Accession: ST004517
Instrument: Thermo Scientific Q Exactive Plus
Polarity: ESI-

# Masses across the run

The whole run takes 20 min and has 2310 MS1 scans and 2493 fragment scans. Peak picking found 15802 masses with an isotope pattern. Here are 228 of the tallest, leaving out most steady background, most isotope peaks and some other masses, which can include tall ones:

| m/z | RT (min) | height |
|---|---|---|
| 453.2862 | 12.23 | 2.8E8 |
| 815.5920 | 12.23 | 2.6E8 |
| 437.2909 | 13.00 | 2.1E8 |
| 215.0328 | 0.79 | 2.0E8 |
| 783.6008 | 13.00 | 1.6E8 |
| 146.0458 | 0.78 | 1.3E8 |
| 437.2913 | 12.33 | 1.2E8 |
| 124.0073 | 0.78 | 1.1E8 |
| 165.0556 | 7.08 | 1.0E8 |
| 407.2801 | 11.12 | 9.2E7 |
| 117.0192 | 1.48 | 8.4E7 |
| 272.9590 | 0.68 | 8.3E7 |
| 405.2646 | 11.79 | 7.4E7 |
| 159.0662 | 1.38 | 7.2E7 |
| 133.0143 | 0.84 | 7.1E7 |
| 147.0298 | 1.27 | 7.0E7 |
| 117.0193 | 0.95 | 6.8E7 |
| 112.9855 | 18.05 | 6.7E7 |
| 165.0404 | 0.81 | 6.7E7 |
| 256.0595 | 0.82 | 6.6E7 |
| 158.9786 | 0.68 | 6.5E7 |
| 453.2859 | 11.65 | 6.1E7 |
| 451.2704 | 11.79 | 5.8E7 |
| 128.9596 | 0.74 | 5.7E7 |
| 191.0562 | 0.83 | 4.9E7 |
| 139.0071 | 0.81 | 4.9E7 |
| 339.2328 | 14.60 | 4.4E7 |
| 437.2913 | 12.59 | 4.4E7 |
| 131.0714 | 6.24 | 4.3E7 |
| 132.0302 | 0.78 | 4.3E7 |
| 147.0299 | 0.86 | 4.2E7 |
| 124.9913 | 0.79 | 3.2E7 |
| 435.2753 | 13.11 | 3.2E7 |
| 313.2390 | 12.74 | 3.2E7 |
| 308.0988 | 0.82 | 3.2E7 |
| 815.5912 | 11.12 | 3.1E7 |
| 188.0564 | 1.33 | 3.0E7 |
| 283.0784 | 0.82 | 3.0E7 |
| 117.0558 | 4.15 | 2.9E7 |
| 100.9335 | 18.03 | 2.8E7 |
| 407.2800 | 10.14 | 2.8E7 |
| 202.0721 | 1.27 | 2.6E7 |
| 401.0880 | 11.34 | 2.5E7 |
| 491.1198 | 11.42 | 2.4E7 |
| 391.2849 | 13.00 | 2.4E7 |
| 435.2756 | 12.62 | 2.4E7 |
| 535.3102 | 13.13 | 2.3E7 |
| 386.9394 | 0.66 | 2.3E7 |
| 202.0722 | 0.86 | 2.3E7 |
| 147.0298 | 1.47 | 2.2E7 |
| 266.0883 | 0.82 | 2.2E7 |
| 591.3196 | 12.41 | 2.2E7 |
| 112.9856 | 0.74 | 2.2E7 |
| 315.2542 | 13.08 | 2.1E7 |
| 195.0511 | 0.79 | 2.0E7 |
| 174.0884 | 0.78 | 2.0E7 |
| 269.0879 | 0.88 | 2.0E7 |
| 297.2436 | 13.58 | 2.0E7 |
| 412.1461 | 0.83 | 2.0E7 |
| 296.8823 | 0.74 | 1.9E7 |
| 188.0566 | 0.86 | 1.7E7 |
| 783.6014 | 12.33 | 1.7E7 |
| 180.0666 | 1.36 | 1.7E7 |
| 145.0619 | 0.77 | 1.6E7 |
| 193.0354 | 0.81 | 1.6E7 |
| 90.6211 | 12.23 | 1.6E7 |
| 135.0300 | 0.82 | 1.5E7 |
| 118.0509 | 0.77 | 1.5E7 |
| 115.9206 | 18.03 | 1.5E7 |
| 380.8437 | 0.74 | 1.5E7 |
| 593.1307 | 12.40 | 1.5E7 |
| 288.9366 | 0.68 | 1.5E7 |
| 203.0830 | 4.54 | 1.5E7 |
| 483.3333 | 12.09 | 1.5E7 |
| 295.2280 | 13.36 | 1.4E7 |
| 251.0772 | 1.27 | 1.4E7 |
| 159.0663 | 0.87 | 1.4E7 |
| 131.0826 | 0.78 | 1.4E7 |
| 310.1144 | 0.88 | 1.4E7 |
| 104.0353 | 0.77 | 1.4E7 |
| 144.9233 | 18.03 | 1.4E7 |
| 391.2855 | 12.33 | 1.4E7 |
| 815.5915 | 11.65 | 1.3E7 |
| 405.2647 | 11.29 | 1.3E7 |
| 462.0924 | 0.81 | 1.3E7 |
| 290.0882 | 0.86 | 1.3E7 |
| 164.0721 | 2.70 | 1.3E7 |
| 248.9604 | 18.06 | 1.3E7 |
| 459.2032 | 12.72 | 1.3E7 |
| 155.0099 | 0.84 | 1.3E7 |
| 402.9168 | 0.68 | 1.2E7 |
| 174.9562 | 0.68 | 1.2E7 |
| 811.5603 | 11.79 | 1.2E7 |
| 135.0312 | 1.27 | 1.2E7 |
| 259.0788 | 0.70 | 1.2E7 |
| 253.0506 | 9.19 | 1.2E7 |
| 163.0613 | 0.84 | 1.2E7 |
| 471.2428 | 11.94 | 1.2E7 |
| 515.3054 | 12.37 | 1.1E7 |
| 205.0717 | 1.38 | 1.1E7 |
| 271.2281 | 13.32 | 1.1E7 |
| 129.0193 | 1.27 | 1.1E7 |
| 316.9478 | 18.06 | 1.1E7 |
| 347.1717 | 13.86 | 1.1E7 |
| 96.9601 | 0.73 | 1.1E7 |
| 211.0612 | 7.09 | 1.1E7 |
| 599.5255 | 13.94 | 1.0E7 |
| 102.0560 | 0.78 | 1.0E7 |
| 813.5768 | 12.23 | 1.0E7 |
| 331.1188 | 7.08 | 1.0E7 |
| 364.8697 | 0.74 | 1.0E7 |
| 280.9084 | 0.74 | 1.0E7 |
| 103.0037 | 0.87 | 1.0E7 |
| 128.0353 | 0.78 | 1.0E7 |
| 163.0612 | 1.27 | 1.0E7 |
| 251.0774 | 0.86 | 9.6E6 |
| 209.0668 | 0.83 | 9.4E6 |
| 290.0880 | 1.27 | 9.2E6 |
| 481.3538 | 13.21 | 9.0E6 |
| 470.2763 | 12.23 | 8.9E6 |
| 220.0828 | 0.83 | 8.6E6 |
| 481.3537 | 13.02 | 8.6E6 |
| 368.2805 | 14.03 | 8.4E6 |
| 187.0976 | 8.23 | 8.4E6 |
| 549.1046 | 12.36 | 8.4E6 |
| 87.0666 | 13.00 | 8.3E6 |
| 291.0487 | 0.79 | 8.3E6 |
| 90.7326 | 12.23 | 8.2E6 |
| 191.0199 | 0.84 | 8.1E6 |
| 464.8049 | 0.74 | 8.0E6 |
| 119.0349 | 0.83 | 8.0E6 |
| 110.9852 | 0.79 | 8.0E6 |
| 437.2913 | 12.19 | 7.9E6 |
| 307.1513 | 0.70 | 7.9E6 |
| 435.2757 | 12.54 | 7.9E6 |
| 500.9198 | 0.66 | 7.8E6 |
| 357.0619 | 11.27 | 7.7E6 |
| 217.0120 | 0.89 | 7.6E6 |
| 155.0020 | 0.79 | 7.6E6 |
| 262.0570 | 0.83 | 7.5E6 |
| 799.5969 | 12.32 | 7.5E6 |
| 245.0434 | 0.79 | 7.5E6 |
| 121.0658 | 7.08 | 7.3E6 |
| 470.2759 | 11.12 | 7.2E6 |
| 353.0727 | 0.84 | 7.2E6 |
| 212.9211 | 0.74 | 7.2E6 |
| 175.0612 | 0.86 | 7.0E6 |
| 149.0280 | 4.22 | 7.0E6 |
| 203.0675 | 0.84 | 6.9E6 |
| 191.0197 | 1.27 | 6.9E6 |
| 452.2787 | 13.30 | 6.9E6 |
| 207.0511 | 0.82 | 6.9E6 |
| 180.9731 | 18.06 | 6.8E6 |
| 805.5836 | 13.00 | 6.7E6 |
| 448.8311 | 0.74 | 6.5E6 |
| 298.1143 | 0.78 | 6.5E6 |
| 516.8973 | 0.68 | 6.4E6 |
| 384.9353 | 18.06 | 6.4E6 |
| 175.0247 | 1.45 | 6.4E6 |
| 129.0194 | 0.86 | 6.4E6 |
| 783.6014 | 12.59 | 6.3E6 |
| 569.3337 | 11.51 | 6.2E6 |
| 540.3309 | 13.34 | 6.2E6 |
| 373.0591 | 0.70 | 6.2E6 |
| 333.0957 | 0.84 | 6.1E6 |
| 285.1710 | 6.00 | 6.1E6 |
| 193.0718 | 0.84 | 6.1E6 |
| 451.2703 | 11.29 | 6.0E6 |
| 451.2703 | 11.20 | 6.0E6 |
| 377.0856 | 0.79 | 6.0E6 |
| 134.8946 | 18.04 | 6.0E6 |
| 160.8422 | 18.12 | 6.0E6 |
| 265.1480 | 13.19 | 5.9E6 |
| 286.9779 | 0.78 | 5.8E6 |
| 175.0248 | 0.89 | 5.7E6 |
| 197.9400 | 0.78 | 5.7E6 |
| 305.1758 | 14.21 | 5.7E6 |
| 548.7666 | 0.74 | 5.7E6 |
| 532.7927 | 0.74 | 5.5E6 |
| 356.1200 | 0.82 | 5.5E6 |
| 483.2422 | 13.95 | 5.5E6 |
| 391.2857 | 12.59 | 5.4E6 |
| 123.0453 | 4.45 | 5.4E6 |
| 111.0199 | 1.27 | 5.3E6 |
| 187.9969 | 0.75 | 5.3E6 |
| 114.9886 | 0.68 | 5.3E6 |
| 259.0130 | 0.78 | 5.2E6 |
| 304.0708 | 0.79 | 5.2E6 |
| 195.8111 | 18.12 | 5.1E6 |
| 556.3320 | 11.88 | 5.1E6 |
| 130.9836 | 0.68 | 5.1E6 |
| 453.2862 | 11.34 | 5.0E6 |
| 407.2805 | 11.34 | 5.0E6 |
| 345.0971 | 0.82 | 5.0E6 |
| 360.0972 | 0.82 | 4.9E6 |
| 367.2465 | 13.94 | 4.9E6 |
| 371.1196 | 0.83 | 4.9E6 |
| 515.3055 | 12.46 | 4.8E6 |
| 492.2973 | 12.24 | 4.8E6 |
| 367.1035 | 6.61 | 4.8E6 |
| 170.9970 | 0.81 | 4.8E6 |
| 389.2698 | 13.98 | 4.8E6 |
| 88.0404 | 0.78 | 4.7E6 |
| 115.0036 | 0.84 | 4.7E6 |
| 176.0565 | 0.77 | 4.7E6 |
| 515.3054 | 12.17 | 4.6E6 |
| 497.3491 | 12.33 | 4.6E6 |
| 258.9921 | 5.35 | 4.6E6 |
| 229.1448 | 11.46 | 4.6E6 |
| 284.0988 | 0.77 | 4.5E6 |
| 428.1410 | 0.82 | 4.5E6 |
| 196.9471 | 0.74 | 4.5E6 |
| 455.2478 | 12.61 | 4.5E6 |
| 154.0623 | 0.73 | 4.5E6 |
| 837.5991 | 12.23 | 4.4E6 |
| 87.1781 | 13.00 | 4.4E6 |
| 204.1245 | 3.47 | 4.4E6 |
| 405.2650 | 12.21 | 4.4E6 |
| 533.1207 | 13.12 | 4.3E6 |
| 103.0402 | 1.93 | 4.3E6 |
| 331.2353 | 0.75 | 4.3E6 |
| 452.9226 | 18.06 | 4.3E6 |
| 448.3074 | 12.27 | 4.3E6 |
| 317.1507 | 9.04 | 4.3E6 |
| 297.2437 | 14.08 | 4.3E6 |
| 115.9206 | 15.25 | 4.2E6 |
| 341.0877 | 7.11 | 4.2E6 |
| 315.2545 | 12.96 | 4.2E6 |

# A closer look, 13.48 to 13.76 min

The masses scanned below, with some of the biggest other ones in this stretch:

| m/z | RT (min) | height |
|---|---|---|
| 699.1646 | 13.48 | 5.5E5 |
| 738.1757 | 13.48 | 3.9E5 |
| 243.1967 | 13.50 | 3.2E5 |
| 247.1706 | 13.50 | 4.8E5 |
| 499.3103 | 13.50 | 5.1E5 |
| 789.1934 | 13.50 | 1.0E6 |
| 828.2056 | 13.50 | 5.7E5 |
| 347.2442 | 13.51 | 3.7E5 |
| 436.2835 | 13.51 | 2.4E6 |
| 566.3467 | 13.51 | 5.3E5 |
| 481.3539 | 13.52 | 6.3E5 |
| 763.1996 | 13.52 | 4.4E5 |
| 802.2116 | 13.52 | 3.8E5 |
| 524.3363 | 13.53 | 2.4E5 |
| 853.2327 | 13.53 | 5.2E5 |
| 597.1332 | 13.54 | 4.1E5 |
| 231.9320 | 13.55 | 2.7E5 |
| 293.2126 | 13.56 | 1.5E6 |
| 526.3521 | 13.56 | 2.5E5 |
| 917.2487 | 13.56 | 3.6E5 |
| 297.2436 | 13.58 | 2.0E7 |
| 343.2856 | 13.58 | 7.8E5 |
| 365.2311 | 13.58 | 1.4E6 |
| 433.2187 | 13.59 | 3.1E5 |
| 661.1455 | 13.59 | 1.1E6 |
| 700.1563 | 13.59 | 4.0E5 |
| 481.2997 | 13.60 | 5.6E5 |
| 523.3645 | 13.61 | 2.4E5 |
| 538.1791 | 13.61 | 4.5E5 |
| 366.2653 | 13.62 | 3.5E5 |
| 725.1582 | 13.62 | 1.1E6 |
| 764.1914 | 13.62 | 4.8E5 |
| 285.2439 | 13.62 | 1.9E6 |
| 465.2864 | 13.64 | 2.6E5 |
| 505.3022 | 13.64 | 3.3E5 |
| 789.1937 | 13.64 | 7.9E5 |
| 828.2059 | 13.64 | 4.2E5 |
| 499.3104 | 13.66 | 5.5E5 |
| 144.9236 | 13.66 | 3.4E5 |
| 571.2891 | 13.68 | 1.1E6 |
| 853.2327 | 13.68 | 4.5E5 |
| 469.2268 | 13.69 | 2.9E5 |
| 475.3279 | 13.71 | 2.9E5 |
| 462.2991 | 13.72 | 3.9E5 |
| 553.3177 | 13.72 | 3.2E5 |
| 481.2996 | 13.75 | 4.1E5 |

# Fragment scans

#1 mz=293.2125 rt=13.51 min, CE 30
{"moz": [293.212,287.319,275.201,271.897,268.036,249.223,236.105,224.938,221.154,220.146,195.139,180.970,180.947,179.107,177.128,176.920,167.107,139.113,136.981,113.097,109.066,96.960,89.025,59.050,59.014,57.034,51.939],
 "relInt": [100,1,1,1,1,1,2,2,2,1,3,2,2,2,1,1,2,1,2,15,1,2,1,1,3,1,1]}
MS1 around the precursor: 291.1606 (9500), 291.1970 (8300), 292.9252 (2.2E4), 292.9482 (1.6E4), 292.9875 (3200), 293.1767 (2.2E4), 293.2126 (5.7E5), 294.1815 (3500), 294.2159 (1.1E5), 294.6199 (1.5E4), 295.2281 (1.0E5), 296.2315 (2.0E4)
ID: C18H30O3, [M-H]-: FA 18:3;O or an isomer (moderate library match). Only the carbons, unsaturation and extra oxygens of the chain are known.
Fragment ions:
  109.066: C7H9O-
  113.097: C7H13O-
  139.113: C9H15O-
  167.107: C10H15O2-
  177.128: C12H17O-
  179.107: C11H15O2-
  195.139: C12H19O2- (loss of C6H10O)
  221.154: C14H21O2- (loss of C4H8O)
  249.223: C17H29O- (loss of CO2)
  275.201: C18H27O2- (loss of H2O)
  293.212: C18H29O3- precursor

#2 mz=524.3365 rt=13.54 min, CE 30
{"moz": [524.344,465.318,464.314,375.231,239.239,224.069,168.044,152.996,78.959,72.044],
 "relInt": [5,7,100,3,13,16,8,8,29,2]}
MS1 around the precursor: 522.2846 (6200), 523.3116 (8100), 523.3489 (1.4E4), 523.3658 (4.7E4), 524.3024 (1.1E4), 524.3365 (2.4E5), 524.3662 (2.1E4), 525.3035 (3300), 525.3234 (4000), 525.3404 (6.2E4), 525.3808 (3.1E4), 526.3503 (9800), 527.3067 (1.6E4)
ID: Composition C25H51NO8P-; not identified further.
Fragment ions:
  78.959: O3P-
  152.996: C3H6O5P-
  168.044: C4H11NO4P-
  224.069: C7H15NO5P-
  239.239: C16H31O-
  464.314: C23H47NO6P- (loss of C2H4O2)

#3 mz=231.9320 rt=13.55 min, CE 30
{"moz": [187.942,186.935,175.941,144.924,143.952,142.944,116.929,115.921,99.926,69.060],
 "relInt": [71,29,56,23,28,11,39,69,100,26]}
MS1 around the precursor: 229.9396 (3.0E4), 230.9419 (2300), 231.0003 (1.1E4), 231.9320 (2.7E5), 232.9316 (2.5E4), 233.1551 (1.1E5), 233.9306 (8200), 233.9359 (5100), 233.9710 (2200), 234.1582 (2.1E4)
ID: Reads as inorganic or metal-containing ion.

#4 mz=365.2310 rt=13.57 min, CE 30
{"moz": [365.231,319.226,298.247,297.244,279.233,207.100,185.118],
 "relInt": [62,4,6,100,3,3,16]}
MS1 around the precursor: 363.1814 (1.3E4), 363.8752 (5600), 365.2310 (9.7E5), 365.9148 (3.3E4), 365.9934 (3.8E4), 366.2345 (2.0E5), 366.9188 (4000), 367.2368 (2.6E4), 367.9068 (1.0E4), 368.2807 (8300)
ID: Composition C19H34NaO5-; not identified further. This ion alone may not settle the call.
Fragment ions:
  185.118: C10H17O3-
  297.244: C18H33O3- (loss of CHNaO2)
  365.231: C19H34NaO5- precursor

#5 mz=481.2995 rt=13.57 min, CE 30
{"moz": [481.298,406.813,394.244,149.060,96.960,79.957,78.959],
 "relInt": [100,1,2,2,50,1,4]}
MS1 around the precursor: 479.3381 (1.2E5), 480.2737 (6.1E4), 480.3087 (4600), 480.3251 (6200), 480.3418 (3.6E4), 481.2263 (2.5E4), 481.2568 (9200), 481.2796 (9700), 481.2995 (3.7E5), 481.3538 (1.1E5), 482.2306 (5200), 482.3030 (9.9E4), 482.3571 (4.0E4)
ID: [M-H]- of C27H46O5S; a weak lead is larsucosterol, CC(CCCC(C)(C)O)C1CCC2C3CC=C4CC(OS(=O)(=O)O)CCC4(C)C3CCC12C or something close to it.
Possible structures for C27H46O5S [M-H]- (probability):
  larsucosterol, CC(CCCC(C)(C)O)C1CCC2C3CC=C4CC(OS(=O)(=O)O)CCC4(C)C3CCC12C, p=45%
  CC(C)CCCC(C)C1CCC2C3CC4OC45CC(OS(=O)(=O)O)CCC5(C)C3CCC12C, p=7%
  hydroxycholesterol 3-sulfate, CC(C)C(O)CCC(C)C1CCC2C3CC=C4CC(OS(=O)(=O)O)CCC4(C)C3CCC12C, p=5%
  hydroxycholesterol 24-sulfate, CC(C)C(CCC(C)C1CCC2C3CC=C4CC(O)CCC4(C)C3CCC12C)OS(=O)(=O)O, p=4%
  CC(C)CCCC(C)C1CCC2C3C(O)C=C4CC(OS(=O)(=O)O)CCC4(C)C3CCC12C, p=4%
  something else, p=35%
Fragment ions:
  96.960: HO4S-
  149.060: C9H9O2-
  481.298: C27H45O5S- precursor

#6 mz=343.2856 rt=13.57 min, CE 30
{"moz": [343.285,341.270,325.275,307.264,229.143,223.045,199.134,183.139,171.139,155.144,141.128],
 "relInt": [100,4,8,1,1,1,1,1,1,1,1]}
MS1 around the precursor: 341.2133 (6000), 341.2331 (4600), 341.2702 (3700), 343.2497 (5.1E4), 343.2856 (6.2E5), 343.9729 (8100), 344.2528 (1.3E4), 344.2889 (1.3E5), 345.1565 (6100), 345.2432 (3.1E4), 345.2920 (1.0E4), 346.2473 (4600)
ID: C20H39O4-; most likely C20H40O4 as [M-H]-. No structure assigned.
Fragment ions:
  141.128: C9H17O-
  155.144: C10H19O-
  171.139: C10H19O2-
  183.139: C11H19O2-
  199.134: C11H19O3-
  307.264: C20H35O2- (loss of 2 H2O)
  325.275: C20H37O3- (loss of H2O)
  343.285: C20H39O4- precursor

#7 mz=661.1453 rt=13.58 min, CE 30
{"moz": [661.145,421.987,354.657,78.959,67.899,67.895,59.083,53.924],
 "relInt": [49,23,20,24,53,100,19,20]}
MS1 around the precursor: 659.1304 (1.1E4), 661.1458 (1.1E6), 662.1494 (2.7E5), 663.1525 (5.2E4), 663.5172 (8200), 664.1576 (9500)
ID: Reads as inorganic or metal-containing ion.

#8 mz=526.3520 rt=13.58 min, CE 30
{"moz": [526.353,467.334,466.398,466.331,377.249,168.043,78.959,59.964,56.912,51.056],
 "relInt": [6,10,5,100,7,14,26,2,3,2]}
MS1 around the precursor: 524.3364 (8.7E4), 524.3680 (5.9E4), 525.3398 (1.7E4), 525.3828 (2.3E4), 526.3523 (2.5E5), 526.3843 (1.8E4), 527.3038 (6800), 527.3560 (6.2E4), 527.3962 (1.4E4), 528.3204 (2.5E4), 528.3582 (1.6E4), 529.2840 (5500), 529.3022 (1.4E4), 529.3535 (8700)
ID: Composition C25H53NO8P-; not identified further. Class: Glycerophospholipids.
Fragment ions:
  78.959: O3P-
  168.043: C4H11NO4P-
  466.331: C23H49NO6P- (loss of C2H4O2)
  526.353: C25H53NO8P- precursor

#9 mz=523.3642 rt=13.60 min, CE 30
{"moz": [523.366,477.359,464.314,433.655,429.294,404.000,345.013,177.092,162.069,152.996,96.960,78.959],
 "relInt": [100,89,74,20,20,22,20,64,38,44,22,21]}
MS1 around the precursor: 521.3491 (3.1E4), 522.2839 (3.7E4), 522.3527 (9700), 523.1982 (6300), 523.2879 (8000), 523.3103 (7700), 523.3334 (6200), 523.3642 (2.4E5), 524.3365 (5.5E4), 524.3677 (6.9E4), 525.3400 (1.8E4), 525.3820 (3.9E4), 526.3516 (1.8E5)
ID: Composition C30H51O7-; not identified further.
Fragment ions:
  162.069: C10H10O2-•
  177.092: C11H13O2-
  464.314: C27H44O6-•
  477.359: C29H49O5- (loss of CH2O2)
  523.366: C30H51O7- precursor

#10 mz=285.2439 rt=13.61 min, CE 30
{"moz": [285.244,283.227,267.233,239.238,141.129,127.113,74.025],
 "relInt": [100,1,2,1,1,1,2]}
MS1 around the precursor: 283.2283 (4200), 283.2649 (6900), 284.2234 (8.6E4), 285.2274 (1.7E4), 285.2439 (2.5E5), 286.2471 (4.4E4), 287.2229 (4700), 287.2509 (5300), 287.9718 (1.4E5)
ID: Composition C17H33O3-; not identified further.
Fragment ions:
  127.113: C8H15O-
  141.129: C9H17O-
  239.238: C16H31O- (loss of CH2O2)
  267.233: C17H31O2- (loss of H2O)
  285.244: C17H33O3- precursor

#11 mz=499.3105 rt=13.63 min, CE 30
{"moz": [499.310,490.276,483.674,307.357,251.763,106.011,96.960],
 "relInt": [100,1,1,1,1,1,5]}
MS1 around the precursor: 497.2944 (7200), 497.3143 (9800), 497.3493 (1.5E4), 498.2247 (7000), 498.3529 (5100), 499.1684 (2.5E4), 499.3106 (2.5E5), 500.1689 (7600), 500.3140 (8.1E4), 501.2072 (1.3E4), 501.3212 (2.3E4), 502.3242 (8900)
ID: Best ion formula, uncertain: C27H47O6S-. This ion alone may not settle the call.

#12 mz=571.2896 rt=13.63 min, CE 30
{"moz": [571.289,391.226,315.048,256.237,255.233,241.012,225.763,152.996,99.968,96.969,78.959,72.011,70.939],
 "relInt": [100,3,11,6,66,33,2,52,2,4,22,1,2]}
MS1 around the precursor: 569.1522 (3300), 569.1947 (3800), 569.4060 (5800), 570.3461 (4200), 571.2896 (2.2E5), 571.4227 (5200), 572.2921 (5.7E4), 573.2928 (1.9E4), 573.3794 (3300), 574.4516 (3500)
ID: LPI 16:0, C25H49O12P, [M-H]-; lysophosphatidylinositol by its class-specific fragments.
Fragment ions:
  78.959: O3P-
  96.969: H2O4P-
  152.996: C3H6O5P-
  241.012: C6H10O8P-
  255.233: C16H31O2-
  315.048: C9H16O10P-
  391.226: C19H36O6P-
  571.289: C25H48O12P- precursor

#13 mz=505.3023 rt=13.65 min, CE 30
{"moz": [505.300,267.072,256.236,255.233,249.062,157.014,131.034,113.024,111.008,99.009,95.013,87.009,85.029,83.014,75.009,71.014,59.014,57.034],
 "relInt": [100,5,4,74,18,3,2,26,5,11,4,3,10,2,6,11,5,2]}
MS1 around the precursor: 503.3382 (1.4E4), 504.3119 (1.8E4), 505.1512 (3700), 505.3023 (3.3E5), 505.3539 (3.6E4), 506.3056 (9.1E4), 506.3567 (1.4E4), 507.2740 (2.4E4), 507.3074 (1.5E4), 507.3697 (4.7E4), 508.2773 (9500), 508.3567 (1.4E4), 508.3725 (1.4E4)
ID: Composition C25H45O10-; not identified further.
Fragment ions:
  59.014: C2H3O2-
  71.014: C3H3O2-
  75.009: C2H3O3-
  85.029: C4H5O2-
  95.013: C5H3O2-
  99.009: C4H3O3-
  111.008: C5H3O3-
  113.024: C5H5O3-
  249.062: C9H13O8-
  255.233: C16H31O2-
  267.072: C9H15O9-
  505.300: C25H45O10- precursor

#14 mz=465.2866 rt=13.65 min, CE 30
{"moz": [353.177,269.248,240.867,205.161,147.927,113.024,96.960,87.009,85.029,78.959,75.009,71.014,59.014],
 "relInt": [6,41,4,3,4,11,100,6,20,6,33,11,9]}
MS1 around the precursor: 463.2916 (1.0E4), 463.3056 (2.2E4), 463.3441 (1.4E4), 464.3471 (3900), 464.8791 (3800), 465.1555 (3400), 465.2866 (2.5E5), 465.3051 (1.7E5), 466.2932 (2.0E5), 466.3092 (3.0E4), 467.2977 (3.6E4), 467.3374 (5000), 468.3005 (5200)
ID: No confident match or formula.

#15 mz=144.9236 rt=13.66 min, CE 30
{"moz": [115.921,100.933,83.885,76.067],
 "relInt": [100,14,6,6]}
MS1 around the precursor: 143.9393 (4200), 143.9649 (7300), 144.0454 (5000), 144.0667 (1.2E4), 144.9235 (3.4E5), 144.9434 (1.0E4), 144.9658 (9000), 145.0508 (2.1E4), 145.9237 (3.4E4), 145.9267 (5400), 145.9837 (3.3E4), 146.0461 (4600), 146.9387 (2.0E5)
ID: Reads as inorganic or metal-containing ion.

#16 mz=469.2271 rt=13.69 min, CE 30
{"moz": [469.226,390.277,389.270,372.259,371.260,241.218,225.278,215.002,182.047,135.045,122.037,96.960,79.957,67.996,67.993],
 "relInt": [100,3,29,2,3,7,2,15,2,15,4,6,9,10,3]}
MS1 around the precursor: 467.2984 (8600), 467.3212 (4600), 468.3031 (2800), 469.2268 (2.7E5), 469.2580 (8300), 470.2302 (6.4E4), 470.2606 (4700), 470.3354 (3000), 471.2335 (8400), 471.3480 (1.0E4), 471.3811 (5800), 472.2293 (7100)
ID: Losses from the precursor: SO3 to 389.270. Formula candidates: C24H37O7S-, score 0.86. If right, neutral C24H38O7S, [M-H]-. If C24H37O7S-: assigned product ions: 389.270 C24H37O4-, 371.260 C24H35O3-, 241.218 C15H29O2-, 215.002 C8H7O5S-, 135.045 C8H7O2-, 96.960 HO4S-.

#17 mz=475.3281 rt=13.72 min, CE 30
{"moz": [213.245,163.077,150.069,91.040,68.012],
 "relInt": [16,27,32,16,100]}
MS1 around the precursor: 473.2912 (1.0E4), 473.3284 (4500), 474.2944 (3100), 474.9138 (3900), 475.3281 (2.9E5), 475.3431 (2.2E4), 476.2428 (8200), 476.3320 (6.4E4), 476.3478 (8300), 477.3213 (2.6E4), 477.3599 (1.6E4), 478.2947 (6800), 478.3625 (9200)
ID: Best ion formula, uncertain: C25H47O8-.

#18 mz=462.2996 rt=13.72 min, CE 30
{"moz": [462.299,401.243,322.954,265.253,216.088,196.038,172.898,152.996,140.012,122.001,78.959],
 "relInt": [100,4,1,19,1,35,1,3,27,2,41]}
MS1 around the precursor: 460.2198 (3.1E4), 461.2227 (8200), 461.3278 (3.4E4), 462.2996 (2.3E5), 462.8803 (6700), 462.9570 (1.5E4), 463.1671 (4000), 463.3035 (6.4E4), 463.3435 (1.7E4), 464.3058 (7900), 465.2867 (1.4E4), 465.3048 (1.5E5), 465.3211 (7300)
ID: Composition C23H45NO6P-; not identified further.
Fragment ions:
  78.959: O3P-
  140.012: C2H7NO4P-
  152.996: C3H6O5P-
  196.038: C5H11NO5P-
  265.253: C18H33O-
  462.299: C23H45NO6P- precursor

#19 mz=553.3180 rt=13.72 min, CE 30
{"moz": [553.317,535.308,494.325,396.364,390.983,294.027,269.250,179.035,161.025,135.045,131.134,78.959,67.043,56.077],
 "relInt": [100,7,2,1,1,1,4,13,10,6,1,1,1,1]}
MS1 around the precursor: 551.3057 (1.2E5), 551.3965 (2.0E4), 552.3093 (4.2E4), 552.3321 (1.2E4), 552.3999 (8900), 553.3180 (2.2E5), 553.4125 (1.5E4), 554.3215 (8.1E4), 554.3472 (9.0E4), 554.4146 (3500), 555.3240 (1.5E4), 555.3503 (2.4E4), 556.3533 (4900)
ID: C33H45O7-; most likely C33H46O7 as [M-H]-. No structure assigned. Class: Steroids and steroid derivatives.
Possible structures for C33H46O7 [M-H]- (probability):
  CC(CCC(=O)O)C1CCC2C3C(O)CC4CC(OC(=O)C=Cc5ccc(O)c(O)c5)CCC4(C)C3CCC12C (in silico), p=13%
  CC(CCC(=O)O)C1CCC2C3CCC4CC(OC(=O)C=Cc5ccc(O)c(O)c5)CCC4(C)C3CC(O)C12C (in silico), p=5%
  something else, p=82%
Fragment ions:
  135.045: C8H7O2-
  161.025: C9H5O3-
  179.035: C9H7O4-
  535.308: C33H43O6- (loss of H2O)
  553.317: C33H45O7- precursor

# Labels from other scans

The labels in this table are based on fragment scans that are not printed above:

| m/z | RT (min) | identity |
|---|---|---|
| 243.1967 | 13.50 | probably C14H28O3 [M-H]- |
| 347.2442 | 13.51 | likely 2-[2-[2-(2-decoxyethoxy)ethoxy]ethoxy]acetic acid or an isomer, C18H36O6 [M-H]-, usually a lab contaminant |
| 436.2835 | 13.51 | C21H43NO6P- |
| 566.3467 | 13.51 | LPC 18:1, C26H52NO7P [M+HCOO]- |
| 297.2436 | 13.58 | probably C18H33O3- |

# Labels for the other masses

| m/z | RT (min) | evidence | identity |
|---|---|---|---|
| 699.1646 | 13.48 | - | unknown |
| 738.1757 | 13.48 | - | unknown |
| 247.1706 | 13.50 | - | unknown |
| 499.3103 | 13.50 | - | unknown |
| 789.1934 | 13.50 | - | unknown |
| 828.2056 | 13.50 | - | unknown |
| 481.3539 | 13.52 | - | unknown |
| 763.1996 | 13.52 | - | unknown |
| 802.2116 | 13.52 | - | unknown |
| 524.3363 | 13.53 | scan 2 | C25H51NO8P- |
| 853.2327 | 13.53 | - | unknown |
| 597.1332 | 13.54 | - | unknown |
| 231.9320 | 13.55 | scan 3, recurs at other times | probably an inorganic or metal-containing ion (perhaps background, or a peak's tail) |
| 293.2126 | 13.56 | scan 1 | tentatively FA 18:3;O or an isomer, C18H30O3 [M-H]- |
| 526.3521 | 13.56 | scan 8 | C25H53NO8P- |
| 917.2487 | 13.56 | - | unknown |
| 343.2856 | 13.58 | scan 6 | probably C20H40O4 [M-H]- |
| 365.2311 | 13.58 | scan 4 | probably C19H34NaO5- |
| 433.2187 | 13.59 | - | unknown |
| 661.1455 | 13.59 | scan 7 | probably an inorganic or metal-containing ion |
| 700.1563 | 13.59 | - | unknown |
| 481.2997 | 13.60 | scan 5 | tentatively larsucosterol or an isomer, C27H46O5S [M-H]- |
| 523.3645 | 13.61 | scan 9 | C30H51O7- |
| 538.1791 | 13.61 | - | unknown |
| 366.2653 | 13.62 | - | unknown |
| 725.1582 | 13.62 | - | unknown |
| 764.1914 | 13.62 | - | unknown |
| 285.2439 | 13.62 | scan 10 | C17H33O3- |
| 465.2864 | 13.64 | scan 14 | unknown |
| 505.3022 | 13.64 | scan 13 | C25H45O10- |
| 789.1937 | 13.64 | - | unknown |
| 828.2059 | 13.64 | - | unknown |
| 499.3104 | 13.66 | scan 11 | tentatively C27H47O6S- |
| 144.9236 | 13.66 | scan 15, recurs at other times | probably an inorganic or metal-containing ion (perhaps background, or a peak's tail) |
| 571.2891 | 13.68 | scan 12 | LPI 16:0, C25H49O12P [M-H]- |
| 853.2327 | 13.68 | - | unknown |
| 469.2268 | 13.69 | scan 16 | unknown |
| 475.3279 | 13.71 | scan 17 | tentatively C25H47O8- |
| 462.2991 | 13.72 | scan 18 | C23H45NO6P- |
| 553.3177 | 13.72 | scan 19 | probably C33H46O7 [M-H]- |
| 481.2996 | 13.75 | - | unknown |